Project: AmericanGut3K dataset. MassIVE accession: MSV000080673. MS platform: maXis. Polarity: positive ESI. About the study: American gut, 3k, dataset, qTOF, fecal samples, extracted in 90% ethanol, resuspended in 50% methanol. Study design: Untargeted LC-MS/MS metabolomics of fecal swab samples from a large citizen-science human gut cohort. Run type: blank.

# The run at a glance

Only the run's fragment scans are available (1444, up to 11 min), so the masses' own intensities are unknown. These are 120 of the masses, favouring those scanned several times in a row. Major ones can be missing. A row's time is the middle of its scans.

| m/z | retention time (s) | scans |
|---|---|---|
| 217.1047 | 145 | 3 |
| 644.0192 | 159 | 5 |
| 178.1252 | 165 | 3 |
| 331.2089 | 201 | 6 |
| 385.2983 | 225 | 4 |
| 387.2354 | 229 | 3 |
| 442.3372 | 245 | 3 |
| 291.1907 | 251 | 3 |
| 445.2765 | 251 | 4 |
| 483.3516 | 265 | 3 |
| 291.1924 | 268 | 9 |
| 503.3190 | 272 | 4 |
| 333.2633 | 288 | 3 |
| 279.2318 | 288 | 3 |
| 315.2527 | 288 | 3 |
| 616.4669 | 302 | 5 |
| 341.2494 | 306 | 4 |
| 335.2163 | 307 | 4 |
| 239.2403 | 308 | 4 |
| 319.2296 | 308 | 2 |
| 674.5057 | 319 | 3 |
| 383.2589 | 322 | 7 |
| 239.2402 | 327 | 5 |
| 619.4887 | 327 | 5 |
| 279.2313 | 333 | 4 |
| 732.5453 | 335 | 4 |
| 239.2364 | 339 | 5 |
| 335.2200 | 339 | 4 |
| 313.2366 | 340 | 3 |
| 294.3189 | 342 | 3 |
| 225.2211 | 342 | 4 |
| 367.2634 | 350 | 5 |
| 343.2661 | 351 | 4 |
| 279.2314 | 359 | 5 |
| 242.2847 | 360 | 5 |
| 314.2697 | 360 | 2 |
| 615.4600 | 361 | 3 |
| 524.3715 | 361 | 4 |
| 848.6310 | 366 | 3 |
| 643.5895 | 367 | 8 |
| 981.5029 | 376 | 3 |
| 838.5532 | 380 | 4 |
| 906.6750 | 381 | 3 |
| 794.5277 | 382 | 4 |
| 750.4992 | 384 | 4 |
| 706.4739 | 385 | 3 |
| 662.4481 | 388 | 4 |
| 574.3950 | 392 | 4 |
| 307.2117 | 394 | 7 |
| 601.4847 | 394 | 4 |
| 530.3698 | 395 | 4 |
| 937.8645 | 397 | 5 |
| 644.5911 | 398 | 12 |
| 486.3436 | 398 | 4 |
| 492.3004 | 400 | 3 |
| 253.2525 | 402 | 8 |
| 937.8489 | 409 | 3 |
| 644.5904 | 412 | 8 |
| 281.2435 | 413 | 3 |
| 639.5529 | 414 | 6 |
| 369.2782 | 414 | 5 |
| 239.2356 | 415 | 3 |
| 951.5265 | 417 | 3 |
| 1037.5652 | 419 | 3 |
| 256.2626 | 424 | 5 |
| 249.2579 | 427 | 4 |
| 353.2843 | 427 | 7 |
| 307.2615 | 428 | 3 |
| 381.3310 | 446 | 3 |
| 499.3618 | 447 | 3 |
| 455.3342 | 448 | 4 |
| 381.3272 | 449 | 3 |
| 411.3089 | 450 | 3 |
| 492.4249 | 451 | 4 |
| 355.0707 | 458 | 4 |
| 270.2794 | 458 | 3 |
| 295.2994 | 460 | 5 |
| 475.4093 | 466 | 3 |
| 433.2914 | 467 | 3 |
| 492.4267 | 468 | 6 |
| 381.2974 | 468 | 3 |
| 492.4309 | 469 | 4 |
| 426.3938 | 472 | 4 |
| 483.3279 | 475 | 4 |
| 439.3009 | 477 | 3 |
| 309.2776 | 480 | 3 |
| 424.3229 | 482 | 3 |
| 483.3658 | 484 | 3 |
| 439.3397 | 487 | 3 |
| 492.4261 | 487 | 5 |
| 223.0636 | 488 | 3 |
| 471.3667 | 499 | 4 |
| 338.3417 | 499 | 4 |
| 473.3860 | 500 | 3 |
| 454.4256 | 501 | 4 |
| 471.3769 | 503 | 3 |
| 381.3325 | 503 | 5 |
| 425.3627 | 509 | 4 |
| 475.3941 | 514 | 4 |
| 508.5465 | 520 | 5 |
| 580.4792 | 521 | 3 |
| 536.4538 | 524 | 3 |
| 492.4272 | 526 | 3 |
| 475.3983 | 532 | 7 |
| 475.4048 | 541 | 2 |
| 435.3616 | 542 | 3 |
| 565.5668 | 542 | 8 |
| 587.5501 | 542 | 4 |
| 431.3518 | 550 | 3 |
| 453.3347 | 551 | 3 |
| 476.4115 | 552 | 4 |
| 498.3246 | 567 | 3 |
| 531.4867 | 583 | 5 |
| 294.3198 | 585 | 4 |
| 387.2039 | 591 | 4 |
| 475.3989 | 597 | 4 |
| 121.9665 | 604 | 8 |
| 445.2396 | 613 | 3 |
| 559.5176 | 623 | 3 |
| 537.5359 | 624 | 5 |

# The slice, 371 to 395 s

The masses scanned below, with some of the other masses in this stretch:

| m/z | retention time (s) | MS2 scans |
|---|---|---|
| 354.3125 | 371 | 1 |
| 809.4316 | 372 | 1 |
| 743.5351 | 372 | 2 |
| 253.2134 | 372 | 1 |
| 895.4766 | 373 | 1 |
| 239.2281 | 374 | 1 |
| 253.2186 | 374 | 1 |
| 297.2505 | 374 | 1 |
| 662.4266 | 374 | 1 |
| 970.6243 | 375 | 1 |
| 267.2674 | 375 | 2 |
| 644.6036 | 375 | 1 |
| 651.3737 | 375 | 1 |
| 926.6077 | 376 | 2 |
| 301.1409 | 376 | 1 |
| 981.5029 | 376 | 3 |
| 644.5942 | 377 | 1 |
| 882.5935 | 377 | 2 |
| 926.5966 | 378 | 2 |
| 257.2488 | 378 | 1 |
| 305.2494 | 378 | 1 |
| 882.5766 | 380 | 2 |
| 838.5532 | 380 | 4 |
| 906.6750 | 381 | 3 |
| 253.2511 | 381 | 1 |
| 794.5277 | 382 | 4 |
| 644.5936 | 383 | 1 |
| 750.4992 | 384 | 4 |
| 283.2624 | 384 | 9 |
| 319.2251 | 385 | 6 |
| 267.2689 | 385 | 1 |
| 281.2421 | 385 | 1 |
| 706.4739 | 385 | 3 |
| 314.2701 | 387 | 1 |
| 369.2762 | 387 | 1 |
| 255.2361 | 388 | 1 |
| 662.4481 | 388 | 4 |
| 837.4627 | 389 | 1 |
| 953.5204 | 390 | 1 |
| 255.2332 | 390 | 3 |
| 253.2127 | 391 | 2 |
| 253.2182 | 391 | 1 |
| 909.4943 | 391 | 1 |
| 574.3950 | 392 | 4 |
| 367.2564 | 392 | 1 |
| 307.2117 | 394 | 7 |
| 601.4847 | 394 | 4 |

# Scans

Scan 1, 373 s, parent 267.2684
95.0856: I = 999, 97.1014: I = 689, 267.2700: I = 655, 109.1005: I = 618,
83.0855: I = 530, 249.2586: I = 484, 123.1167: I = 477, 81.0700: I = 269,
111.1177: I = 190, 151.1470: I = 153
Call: Mass differences fit H2O to 249.2586. Ranked ion formulas (unconfirmed): C18H35O+, score 0.97. Under C18H35O+: assigned product ions: 249.2586 C18H33+, 151.1470 C11H19+, 123.1167 C9H15+, 109.1005 C8H13+, 97.1014 C7H13+, 95.0856 C7H11+, 83.0855 C6H11+, 81.0700 C6H9+.

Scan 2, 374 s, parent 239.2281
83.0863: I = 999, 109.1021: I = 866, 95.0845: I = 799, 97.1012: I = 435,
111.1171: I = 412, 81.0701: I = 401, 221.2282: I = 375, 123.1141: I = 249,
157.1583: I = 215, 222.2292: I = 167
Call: No annotation.

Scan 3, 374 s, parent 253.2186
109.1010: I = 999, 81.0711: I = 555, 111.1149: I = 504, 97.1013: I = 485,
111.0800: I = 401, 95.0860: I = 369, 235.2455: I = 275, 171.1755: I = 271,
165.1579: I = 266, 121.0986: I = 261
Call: Fragments with one fitting formula: 95.0860 C7H11+.

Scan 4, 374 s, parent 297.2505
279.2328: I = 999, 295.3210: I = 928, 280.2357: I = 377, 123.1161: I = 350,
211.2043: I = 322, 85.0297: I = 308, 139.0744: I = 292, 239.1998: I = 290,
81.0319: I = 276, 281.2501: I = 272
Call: No confident match or formula.

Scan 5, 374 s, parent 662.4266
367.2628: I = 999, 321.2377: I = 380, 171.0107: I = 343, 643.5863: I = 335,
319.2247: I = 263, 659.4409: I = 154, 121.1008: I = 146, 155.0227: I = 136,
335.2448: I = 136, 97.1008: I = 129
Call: Fragments with one fitting formula: 121.1008 C9H13+, 97.1008 C7H13+.

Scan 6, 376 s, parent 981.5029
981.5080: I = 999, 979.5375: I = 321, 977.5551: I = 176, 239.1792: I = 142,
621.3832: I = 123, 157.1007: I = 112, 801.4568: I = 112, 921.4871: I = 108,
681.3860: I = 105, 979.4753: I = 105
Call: Best ion formula, uncertain: C48H78NaO19+. (p = 0.57).
Annotated peaks: 157.1007 C12H13+; 239.1792 C18H23+; 921.4871 C48H73O17+; 981.5080 precursor

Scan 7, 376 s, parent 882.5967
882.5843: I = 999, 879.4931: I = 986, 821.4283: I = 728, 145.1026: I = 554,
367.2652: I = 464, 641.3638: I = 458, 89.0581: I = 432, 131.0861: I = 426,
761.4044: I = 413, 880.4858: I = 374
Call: Fragments with one fitting formula: 131.0861 C10H11+.

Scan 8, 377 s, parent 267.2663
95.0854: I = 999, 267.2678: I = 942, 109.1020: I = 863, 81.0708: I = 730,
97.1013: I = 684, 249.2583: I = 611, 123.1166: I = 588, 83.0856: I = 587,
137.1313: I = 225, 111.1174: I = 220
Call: Ion formula C18H35O+; adduct and structure open. (p = 1.00).
Annotated peaks: 83.0856 C6H11+; 95.0854 C7H11+; 97.1013 C7H13+; 111.1174 C8H15+; 123.1166 C9H15+; 137.1313 C10H17+; 249.2583 C18H33+; 267.2678 precursor

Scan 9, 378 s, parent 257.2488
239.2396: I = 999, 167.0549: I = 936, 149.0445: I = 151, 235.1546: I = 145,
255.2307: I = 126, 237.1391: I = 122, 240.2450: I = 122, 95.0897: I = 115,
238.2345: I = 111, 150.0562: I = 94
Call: Unknown.

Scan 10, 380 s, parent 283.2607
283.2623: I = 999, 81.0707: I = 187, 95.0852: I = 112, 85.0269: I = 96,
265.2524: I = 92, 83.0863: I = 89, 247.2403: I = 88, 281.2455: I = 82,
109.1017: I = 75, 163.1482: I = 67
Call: Mass differences fit 2 H2O to 247.2403. Fragments with one fitting formula: 83.0863 C6H11+, 81.0707 C6H9+.

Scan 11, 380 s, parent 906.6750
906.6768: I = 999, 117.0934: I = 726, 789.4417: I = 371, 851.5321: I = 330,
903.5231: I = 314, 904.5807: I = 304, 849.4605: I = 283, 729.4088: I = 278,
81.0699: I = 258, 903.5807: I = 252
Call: Best ion formula, uncertain: C45H96NO16+. This scan alone may not settle the call.

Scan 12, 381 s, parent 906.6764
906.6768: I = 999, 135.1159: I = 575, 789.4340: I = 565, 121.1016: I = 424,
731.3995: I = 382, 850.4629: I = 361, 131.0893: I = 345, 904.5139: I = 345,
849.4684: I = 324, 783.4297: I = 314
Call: Best ion formula, uncertain: C45H96NO16+. This scan alone may not settle the call.

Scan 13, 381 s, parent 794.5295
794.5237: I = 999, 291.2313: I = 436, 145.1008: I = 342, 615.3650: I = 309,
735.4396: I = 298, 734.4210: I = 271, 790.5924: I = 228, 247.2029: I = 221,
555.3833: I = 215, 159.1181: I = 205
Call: Fragments with one fitting formula: 145.1008 C11H13+.

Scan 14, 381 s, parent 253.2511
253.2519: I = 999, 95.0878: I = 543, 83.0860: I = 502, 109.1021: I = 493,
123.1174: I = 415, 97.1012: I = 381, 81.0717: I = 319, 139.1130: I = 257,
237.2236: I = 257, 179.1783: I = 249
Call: Fragments with one fitting formula: 97.1012 C7H13+, 83.0860 C6H11+.

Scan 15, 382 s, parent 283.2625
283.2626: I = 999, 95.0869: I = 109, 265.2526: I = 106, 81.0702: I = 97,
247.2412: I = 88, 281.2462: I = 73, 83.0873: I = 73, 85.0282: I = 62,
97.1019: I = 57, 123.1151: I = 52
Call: Ion formula C18H35O2+; adduct and structure open.

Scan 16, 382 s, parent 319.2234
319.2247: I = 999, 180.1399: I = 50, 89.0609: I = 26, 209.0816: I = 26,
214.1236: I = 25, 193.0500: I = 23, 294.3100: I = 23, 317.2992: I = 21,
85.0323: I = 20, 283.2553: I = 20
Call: Ion formula C18H32NaO3+; adduct and structure open. This ion alone may not settle the call.

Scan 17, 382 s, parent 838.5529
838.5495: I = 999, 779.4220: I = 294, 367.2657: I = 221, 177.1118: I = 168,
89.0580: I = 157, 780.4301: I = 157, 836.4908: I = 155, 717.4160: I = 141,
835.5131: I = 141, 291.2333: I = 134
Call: Best ion formula, uncertain: C40H81NNaO15+. This ion alone may not settle the call.

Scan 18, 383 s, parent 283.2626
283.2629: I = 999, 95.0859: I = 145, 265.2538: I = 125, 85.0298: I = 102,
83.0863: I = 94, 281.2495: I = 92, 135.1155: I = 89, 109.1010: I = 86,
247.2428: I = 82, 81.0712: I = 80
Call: Ion formula C18H35O2+; adduct and structure open. This scan alone may not settle the call.

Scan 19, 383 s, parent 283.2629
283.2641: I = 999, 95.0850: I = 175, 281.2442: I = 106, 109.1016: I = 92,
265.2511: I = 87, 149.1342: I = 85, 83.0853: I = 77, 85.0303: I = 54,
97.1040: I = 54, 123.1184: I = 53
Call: Ion formula C18H35O2+; adduct and structure open.

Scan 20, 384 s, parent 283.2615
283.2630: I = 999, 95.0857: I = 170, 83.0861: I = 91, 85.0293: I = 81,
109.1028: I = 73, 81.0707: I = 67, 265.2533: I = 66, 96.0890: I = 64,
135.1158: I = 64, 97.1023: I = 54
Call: Ion formula C18H35O2+; adduct and structure open. This scan alone may not settle the call.

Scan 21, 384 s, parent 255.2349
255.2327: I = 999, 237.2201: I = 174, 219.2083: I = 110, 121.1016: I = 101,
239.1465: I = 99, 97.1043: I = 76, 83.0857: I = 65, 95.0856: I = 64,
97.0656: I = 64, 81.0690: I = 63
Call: Unassigned.

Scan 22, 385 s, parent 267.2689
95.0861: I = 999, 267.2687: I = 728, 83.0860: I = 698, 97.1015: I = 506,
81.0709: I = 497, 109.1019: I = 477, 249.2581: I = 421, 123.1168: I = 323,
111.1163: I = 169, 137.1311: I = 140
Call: Ion formula C18H35O+; adduct and structure open. May be an in-source fragment. (p = 1.00).
Annotated peaks: 83.0860 C6H11+; 95.0861 C7H11+; 97.1015 C7H13+; 109.1019 C8H13+; 111.1163 C8H15+; 123.1168 C9H15+; 249.2581 C18H33+; 267.2687 precursor

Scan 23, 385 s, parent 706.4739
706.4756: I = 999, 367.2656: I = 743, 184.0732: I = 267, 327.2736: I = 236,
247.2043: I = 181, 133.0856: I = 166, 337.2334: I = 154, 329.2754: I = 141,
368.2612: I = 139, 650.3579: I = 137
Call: Unknown.

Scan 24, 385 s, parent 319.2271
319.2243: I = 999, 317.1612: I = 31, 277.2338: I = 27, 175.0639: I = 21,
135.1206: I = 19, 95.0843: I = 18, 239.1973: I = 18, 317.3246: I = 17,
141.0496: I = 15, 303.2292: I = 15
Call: Best ion formula, uncertain: C20H31O3+.

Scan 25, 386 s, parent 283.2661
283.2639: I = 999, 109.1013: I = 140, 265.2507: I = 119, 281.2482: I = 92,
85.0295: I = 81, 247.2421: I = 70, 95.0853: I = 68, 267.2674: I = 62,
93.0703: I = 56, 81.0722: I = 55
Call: No annotation.

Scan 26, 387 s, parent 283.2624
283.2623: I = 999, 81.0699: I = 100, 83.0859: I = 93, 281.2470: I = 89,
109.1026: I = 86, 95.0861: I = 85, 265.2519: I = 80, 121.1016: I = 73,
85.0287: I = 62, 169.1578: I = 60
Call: Ion formula C18H35O2+; adduct and structure open. (p = 1.00).
Annotated peaks: 81.0699 C6H9+; 83.0859 C6H11+; 85.0287 C4H5O2+; 95.0861 C7H11+; 121.1016 C9H13+; 169.1578 C11H21O+; 265.2519 C18H33O+; 283.2623 precursor

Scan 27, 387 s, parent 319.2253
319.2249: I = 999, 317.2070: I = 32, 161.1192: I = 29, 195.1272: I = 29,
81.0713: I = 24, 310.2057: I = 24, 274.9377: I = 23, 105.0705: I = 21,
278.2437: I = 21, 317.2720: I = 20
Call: Best ion formula, uncertain: C20H31O3+. This scan alone may not settle the call.

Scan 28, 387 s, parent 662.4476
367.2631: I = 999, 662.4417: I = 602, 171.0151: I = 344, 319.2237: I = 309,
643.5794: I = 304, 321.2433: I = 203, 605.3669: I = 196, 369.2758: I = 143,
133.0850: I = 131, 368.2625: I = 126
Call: Best ion formula, uncertain: C32H65NNaO11+. This ion alone may not settle the call.

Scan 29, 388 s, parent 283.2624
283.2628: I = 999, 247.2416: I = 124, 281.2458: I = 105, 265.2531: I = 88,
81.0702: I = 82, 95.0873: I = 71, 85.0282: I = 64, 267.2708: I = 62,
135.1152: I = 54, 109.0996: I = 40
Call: Ion formula C18H35O2+; adduct and structure open.

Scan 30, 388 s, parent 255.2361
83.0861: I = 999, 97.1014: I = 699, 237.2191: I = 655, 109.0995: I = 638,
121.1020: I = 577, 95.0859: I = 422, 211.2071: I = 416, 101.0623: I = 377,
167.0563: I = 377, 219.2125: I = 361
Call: Unassigned.

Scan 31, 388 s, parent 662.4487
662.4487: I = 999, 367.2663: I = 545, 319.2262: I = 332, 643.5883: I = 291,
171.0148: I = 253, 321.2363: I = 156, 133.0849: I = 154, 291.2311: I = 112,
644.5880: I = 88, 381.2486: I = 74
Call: No annotation.

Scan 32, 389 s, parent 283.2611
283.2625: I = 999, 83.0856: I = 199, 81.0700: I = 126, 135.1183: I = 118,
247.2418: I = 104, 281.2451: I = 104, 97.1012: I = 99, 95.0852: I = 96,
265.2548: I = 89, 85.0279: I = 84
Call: Ion formula C18H35O2+; adduct and structure open. This scan alone may not settle the call.

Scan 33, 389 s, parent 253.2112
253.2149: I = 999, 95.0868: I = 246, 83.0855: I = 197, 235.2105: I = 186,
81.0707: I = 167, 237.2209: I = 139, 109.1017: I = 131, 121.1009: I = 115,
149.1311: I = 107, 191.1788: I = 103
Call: No annotation.

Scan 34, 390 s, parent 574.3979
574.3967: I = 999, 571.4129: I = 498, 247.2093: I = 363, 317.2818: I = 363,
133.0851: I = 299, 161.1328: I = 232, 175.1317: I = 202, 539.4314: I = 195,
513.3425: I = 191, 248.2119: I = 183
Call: Fragments with one fitting formula: 161.1328 C12H17+.

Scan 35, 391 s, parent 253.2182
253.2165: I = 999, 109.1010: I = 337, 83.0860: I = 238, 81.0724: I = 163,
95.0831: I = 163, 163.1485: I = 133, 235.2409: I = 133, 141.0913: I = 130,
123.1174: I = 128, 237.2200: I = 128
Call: Fragments with one fitting formula: 163.1485 C12H19+, 141.0913 C8H13O2+, 123.1174 C9H15+, 83.0860 C6H11+.

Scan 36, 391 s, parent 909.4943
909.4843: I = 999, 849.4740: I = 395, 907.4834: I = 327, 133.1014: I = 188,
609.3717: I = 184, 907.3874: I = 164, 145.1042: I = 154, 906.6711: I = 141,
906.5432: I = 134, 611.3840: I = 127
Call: Mass differences fit C2H4O2 to 849.4740. Fragments with one fitting formula: 133.1014 C10H13+.

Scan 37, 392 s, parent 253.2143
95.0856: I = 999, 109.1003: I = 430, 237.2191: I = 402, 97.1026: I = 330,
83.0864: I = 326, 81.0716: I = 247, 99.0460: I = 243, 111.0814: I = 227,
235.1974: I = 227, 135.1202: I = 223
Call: Fragments with one fitting formula: 109.1003 C8H13+, 95.0856 C7H11+.

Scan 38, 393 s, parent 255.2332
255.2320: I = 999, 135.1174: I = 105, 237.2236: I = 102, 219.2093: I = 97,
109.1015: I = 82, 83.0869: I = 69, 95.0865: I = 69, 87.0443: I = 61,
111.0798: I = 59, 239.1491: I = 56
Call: Best ion formula, uncertain: C16H31O2+.

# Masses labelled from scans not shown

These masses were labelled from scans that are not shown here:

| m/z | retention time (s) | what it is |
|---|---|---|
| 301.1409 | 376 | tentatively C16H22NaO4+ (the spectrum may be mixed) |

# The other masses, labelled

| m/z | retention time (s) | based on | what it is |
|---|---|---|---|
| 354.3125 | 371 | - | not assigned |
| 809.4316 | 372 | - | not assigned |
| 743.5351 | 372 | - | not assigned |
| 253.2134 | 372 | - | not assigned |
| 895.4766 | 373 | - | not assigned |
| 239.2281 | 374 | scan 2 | not assigned |
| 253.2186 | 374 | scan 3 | not assigned |
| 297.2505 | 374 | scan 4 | not assigned |
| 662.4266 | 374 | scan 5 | not assigned |
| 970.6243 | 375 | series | probably a PEG-type polymer or detergent, in a series with steps of C2H4O |
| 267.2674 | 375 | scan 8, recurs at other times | C18H35O+ (perhaps background, or a peak's tail) |
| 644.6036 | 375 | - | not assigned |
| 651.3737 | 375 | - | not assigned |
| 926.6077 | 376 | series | probably a PEG-type polymer or detergent, in a series with steps of C2H4O |
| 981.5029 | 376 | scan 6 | tentatively C48H78NaO19+ |
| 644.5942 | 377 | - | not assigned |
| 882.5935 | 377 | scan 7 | not assigned |
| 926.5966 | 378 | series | probably a PEG-type polymer or detergent, in a series with steps of C2H4O |
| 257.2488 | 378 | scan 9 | not assigned |
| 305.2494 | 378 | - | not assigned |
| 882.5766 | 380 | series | probably a PEG-type polymer or detergent, in a series with steps of C2H4O |
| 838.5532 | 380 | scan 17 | tentatively C40H81NNaO15+, in a PEG-type series, so probably a contaminant |
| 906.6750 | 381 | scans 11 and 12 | tentatively C45H96NO16+ |
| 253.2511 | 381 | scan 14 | not assigned |
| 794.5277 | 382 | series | probably a PEG-type polymer or detergent, in a series with steps of C2H4O |
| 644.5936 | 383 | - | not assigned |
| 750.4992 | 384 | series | probably a PEG-type polymer or detergent, in a series with steps of C2H4O |
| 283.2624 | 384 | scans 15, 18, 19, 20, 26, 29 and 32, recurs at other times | probably C18H35O2+ (perhaps background, or a peak's tail) |
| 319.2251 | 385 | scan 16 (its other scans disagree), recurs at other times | probably C18H32NaO3+ (perhaps background, or a peak's tail) |
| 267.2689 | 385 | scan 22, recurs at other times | C18H35O+ (perhaps background, or a peak's tail) |
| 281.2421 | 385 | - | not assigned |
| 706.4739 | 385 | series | probably a PEG-type polymer or detergent, in a series with steps of C2H4O |
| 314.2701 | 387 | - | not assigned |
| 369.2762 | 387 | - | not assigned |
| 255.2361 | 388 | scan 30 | not assigned |
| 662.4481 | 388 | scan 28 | tentatively C32H65NNaO11+, in a PEG-type series, so probably a contaminant |
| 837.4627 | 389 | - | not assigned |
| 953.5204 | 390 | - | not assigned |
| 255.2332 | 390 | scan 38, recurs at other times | tentatively C16H31O2+ (perhaps background, or a peak's tail) |
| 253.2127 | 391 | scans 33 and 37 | not assigned |
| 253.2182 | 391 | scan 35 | not assigned |
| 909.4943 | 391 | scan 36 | not assigned |
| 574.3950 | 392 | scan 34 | not assigned |
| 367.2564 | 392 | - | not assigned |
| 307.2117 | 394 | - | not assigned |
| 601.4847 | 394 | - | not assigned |